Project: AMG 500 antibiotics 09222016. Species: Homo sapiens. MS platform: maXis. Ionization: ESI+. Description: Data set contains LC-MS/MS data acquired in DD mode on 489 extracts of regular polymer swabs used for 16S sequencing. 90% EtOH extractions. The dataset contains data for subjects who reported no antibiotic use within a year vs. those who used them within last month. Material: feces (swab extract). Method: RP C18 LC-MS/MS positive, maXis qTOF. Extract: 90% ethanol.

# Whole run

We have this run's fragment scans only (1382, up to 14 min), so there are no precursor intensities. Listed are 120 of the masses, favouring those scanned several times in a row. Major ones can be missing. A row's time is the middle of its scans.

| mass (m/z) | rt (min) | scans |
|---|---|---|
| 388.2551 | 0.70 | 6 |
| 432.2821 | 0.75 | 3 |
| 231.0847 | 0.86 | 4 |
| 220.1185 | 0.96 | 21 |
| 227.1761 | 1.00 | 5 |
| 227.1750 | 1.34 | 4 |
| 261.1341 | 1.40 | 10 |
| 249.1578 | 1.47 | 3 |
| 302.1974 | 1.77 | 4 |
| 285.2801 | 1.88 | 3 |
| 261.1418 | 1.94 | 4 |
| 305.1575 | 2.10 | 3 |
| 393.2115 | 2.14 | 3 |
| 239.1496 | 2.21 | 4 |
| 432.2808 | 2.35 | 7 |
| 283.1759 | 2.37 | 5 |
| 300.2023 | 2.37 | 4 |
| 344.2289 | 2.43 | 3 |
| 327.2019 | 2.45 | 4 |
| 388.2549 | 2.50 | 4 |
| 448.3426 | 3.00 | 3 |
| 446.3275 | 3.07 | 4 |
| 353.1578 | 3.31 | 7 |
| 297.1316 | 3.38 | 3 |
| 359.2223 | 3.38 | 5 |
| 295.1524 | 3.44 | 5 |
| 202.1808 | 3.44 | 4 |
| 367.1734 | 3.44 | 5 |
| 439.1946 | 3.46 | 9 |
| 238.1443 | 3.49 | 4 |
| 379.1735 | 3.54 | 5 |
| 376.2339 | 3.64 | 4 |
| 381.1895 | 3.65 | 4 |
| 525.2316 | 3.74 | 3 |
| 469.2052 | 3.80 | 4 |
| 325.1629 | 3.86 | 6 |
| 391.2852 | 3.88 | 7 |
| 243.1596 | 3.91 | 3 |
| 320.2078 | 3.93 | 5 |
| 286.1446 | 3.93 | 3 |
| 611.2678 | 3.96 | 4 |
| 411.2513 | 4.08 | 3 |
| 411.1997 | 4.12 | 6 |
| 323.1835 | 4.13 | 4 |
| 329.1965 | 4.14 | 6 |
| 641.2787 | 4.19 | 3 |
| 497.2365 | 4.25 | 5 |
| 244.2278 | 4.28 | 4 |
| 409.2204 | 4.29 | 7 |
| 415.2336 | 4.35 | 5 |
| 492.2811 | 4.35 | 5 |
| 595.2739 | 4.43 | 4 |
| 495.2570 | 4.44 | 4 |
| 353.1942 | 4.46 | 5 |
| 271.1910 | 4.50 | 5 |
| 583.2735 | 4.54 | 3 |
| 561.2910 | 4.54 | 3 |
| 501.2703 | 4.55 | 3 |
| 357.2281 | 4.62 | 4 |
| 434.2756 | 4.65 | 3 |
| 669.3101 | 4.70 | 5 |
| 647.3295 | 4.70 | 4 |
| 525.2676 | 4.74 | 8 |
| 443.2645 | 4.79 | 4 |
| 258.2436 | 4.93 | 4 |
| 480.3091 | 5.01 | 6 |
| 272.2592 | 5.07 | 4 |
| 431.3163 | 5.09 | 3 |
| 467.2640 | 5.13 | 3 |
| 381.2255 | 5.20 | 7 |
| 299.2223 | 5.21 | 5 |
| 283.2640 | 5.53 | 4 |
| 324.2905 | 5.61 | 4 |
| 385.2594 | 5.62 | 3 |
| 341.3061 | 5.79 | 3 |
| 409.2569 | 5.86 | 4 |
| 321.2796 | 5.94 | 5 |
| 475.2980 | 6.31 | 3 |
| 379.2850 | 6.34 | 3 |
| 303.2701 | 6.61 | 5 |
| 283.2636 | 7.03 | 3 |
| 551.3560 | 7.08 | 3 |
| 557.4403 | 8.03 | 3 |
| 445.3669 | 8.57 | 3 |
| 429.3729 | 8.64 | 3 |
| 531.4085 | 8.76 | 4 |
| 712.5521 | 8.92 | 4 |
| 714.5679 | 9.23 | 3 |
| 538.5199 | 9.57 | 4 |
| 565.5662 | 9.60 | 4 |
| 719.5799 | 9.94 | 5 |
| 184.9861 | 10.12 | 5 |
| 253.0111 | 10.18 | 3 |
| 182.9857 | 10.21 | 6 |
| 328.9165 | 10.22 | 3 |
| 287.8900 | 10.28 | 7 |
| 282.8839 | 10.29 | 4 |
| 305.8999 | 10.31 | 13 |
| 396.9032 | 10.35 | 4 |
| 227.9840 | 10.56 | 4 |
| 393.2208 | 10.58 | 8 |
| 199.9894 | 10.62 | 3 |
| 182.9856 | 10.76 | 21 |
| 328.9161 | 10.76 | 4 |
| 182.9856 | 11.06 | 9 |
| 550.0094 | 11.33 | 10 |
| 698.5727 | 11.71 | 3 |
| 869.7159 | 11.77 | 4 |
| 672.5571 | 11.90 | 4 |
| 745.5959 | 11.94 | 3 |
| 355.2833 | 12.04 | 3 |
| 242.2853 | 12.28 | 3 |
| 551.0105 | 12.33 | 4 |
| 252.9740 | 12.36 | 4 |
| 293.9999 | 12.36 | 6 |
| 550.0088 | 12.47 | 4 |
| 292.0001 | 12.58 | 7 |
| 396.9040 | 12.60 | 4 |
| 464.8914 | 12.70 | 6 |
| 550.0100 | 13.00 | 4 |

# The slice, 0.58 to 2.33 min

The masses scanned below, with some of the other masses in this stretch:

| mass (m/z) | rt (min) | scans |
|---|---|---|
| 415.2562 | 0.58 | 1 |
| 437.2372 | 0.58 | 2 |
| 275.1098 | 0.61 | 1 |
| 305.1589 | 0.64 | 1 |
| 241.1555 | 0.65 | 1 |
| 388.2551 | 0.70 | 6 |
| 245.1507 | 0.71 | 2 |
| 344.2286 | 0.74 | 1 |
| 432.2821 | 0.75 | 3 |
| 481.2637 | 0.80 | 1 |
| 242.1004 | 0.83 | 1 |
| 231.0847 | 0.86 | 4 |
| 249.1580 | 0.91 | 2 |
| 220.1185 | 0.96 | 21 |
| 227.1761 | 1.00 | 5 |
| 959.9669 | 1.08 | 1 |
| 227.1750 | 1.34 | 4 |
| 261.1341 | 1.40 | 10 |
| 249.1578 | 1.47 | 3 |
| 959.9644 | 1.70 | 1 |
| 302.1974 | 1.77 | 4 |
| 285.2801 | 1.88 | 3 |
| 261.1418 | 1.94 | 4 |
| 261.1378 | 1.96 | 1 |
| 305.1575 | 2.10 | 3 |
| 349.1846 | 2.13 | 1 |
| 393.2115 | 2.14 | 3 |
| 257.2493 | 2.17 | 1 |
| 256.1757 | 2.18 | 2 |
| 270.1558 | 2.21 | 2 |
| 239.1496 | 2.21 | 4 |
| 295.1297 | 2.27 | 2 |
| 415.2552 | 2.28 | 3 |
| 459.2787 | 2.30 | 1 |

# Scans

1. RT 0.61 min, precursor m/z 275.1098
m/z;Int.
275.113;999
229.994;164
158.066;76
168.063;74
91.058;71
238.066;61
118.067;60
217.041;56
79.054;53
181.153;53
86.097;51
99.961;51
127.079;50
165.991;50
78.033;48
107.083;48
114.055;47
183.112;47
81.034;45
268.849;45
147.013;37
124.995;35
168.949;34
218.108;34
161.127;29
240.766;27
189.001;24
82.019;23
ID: By mass alone: 114.055 C5H8NO2+, 81.034 C5H5O+, 79.054 C6H7+, 78.033 C5H4N+. Formula: undetermined. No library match.

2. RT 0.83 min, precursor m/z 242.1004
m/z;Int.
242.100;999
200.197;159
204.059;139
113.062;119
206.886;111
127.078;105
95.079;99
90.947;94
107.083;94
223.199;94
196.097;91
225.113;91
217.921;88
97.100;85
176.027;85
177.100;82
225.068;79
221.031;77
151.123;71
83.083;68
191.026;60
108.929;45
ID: Composition C9H17NNaO5+; not identified further. Another ion of the same compound would help confirm this.

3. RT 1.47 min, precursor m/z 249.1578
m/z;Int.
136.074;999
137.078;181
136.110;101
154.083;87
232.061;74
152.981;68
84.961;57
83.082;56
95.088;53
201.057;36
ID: Composition C12H22N2NaO2+; not identified further. Another ion of the same compound would help confirm this. Estimated probability 0.96.
Peaks: 136.074 C6H11NNaO+ (C6H11NO lost); 136.110 C7H15NNa+ (C5H7NO2 lost); 154.083 C6H13NNaO2+ (C6H9N lost)

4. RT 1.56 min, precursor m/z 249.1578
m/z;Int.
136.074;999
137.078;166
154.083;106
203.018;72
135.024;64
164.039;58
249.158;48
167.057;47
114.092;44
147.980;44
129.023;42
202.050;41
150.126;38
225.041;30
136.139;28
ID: Composition C12H22N2NaO2+; not identified further. Another ion of the same compound would help confirm this. Estimated probability 0.96.
Peaks: 114.092 C6H12NO+ (C6H10NNaO lost); 136.074 C6H11NNaO+ (C6H11NO lost); 249.158 C12H22N2NaO2+ (precursor)

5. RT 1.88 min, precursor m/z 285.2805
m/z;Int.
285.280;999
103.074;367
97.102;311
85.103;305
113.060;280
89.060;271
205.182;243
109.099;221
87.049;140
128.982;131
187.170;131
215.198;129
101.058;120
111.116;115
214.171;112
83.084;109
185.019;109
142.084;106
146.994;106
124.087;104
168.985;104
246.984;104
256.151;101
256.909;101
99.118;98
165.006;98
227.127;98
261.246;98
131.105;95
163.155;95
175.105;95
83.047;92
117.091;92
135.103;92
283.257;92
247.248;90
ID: By mass alone: 117.091 C6H13O2+, 89.060 C4H9O2+. Formula: undetermined. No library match.

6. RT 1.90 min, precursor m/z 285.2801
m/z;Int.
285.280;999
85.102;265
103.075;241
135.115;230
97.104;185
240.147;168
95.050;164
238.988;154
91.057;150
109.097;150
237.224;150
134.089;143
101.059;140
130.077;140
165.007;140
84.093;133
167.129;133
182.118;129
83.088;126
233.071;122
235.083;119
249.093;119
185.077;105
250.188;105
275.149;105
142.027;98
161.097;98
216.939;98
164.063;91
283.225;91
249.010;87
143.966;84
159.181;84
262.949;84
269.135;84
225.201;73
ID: Composition C18H37O2+; not identified further. This scan alone may not settle the call. Much of the strong signal is not assigned to this ion.

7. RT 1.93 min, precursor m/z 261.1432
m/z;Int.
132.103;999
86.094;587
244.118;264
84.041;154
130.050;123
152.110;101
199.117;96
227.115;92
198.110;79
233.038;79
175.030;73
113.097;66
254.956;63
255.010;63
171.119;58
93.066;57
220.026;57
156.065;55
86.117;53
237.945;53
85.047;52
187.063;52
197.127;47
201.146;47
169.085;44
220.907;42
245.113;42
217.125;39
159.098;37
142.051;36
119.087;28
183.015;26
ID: By mass alone: 156.065 C7H10NO3+, 130.050 C5H8NO3+, 113.097 C7H13O+. Formula: undetermined. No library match.

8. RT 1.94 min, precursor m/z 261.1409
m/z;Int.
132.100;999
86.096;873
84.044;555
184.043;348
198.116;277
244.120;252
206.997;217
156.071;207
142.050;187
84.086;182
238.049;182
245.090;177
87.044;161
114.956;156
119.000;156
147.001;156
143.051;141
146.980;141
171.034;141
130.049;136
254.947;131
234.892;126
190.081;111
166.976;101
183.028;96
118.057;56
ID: Formula: undetermined. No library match.

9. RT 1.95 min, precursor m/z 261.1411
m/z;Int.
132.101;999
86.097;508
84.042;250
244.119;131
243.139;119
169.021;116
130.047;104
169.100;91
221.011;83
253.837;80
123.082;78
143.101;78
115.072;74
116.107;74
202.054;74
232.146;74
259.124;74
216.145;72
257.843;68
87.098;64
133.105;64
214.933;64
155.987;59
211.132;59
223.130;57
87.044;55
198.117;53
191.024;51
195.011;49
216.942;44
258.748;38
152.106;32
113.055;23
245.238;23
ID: By mass alone: 116.107 C6H14NO+, 86.097 C5H12N+. Formula: undetermined. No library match.

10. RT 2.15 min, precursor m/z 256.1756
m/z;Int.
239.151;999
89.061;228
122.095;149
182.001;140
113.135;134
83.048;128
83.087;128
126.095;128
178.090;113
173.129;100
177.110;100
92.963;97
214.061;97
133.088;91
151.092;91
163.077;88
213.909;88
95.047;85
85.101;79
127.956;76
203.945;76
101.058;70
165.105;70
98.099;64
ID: Ion formula probably C10H26NO6+. This scan alone may not settle the call.

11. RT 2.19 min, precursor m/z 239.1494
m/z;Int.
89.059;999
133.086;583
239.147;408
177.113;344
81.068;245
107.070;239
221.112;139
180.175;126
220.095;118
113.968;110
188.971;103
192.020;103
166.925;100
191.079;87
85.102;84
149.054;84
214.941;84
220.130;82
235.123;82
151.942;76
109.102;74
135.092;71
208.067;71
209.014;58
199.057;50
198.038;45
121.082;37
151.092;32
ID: [M+H]+ of C10H22O6; a weak lead is pentaethylene glycol, OCCOCCOCCOCCOCCO or something close to it. Estimated probability 0.61.
Peaks: 85.102 C6H13+ (C4H10O6 lost); 89.059 C4H9O2+ (C6H14O4 lost); 107.070 C4H11O3+ (C6H12O3 lost); 109.102 C8H13+; 133.086 C6H13O3+ (C4H10O3 lost); 239.147 C10H23O6+ (precursor)
Candidates for C10H22O6 [M+H]+, with the chance of each: pentaethylene glycol, OCCOCCOCCOCCOCCO, p=0.43; something else, p=0.57

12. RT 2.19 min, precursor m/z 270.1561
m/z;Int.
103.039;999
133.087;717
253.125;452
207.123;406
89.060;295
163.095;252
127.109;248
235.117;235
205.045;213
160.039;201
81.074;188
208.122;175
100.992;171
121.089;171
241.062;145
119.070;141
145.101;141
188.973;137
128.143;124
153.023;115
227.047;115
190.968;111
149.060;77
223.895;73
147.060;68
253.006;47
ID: By mass alone: 145.101 C11H13+, 119.070 C5H11O3+, 89.060 C4H9O2+. Formula: undetermined. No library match.

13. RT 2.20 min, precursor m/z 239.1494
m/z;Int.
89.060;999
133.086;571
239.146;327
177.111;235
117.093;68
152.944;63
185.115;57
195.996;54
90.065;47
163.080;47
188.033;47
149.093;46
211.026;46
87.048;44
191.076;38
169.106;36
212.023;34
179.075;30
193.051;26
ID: [M+H]+ of C10H22O6; best candidate, uncertain: pentaethylene glycol, OCCOCCOCCOCCOCCO. Estimated probability 0.52.
Peaks: 89.060 C4H9O2+ (C6H14O4 lost); 133.086 C6H13O3+ (C4H10O3 lost)
Candidates for C10H22O6 [M+H]+, with the chance of each: pentaethylene glycol, OCCOCCOCCOCCOCCO, p=0.52; something else, p=0.48

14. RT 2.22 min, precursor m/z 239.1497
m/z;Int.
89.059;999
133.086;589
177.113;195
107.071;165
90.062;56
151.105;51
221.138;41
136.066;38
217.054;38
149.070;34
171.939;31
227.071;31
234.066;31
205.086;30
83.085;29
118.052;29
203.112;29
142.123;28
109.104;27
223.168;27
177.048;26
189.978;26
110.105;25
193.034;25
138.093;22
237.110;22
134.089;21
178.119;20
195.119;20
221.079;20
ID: [M+H]+ of C10H22O6, probably pentaethylene glycol, OCCOCCOCCOCCOCCO. Estimated probability 0.86. Class: Organooxygen compounds.
Peaks: 89.059 C4H9O2+ from *CCOCCO; 107.071 C4H11O3+ from *OCCOCCO; 133.086 C6H13O3+ from *CCOCCOCCO; 177.113 C8H17O4+ from *CCOCCOCCOCCO; 221.138 C10H21O5+ (H2O lost)
Candidates for C10H22O6 [M+H]+, with the chance of each: pentaethylene glycol, OCCOCCOCCOCCOCCO, p=0.86; something else, p=0.14

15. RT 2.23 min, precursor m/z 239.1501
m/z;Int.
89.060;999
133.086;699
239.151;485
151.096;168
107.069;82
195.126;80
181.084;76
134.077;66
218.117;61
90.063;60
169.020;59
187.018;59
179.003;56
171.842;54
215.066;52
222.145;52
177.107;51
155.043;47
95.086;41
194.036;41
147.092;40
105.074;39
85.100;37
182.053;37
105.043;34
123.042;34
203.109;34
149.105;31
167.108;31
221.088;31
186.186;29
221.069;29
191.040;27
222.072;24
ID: Ion C10H23O6+, likely [M+H]+ of C10H22O6; structure open. This scan alone may not settle the call. Estimated probability 0.90.
Peaks: 89.060 C4H9O2+ (C6H14O4 lost); 95.086 C7H11+; 107.069 C4H11O3+ (C6H12O3 lost); 133.086 C6H13O3+ (C4H10O3 lost); 151.096 C6H15O4+ (C4H8O2 lost); 239.151 C10H23O6+ (precursor)
Candidates for C10H22O6 [M+H]+, with the chance of each: pentaethylene glycol, OCCOCCOCCOCCOCCO, p=0.47; something else, p=0.53

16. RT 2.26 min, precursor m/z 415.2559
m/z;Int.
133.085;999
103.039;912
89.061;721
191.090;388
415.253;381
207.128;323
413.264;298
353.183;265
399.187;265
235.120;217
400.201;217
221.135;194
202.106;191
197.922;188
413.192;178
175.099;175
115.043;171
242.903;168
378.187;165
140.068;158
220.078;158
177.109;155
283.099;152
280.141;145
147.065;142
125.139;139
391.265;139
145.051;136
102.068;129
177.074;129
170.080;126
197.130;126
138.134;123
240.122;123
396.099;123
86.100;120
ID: Ion formula probably C18H39O10+. This scan alone may not settle the call. Much of the strong signal is not assigned to this ion.

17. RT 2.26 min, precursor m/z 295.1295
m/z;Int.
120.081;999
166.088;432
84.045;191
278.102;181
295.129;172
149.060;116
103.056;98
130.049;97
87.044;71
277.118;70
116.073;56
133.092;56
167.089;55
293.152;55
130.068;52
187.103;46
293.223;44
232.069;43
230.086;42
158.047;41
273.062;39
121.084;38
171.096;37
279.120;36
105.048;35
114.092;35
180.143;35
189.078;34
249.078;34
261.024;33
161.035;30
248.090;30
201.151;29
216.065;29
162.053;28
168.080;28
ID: [M+H]+ of C14H18N2O5; best candidate, uncertain: Glutamylphenylalanine, NC(CCC(=O)NC(Cc1ccccc1)C(=O)O)C(=O)O. Estimated probability 0.58.
Peaks: 84.045 C4H6NO+; 87.044 C4H7O2+; 120.081 C8H10N+ (C6H9NO5 lost); 130.049 C5H8NO3+ (C9H11NO2 lost); 149.060 C9H9O2+ (C5H10N2O3 lost); 277.118 C14H17N2O4+ (H2O lost); 278.102 C14H16NO5+ (NH3 lost); 295.129 C14H19N2O5+ (precursor)
Candidates for C14H18N2O5 [M+H]+, with the chance of each: Glutamylphenylalanine, NC(CCC(=O)NC(Cc1ccccc1)C(=O)O)C(=O)O, p=0.58; something else, p=0.42

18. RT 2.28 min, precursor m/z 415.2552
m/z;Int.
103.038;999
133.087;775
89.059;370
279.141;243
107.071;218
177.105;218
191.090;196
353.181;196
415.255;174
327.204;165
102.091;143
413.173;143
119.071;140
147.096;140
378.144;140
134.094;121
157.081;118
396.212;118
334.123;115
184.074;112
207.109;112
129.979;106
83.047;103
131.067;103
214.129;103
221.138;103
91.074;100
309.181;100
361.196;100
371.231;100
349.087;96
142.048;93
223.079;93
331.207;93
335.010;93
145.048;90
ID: [M+H]+ of C18H38O10, probably Nonaethylene glycol, OCCOCCOCCOCCOCCOCCOCCOCCOCCO. This scan alone may not settle the call. Estimated probability 0.87.
Peaks: 89.059 C4H9O2+ from *CCOCCO; 91.074 C4H11O2+ from *CCOCCO; 103.038 C4H7O3+; 107.071 C4H11O3+ from *OCCOCCO; 119.071 C5H11O3+ from *COCCOCCO; 133.087 C6H13O3+ from *CCOCCOCCO; 221.138 C10H21O5+ from *CCOCCOCCOCCOCCO; 353.181 C15H29O9+; 415.255 C18H39O10+ (precursor)
Candidates for C18H38O10 [M+H]+, with the chance of each: Nonaethylene glycol, OCCOCCOCCOCCOCCOCCOCCOCCOCCO, p=0.87; something else, p=0.13

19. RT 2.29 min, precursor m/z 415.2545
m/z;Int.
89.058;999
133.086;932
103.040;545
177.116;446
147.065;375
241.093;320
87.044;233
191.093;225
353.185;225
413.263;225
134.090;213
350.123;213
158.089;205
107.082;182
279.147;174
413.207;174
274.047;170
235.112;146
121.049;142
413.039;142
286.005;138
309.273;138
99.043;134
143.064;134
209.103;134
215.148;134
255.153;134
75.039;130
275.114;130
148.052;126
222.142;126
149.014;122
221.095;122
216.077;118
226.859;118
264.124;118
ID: Ion formula probably C18H39O10+. Much of the strong signal is not assigned to this ion.

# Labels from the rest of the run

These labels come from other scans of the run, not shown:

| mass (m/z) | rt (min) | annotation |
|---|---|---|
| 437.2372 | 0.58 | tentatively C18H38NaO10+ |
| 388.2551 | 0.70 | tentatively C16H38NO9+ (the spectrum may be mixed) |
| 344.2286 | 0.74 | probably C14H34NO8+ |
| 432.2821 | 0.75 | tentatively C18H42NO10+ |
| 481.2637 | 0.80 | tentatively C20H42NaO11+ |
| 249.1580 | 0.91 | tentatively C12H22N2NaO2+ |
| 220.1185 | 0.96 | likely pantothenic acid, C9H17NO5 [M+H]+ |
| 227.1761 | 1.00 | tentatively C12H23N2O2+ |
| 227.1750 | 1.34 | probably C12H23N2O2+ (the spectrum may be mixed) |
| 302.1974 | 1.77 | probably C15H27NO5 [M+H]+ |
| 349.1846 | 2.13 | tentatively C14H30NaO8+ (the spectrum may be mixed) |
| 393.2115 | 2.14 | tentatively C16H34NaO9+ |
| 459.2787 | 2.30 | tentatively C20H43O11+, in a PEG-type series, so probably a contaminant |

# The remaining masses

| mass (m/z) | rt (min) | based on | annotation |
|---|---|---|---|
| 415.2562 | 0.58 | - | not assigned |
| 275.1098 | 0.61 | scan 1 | not assigned |
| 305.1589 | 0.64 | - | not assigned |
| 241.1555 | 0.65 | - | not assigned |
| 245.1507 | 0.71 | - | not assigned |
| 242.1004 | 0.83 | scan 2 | probably C9H17NNaO5+ |
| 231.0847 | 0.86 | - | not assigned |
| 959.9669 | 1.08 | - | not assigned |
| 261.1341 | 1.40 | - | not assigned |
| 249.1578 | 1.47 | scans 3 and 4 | probably C12H22N2NaO2+ |
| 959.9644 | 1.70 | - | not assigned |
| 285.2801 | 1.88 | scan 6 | probably C18H37O2+ (the spectrum may be mixed) |
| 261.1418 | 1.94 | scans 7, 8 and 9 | not assigned |
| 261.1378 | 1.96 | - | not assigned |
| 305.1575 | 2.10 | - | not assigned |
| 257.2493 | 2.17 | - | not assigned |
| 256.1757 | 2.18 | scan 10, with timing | probably [M+NH4]+ of the molecule that gives 239.1496 (likely pentaethylene glycol), usually a lab contaminant |
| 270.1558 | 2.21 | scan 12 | not assigned |
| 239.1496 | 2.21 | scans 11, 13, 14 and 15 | likely pentaethylene glycol, C10H22O6 [M+H]+, usually a lab contaminant |
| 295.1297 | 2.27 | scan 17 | tentatively Glutamylphenylalanine, C14H18N2O5 [M+H]+ |
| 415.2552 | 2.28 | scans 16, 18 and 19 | likely Nonaethylene glycol, C18H38O10 [M+H]+, usually a lab contaminant |

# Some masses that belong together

- At 2.21 min, 2 masses probably come from one molecule, likely pentaethylene glycol (C10H22O6), usually a lab contaminant: 239.1496 [M+H]+ and 256.1757 [M+NH4]+.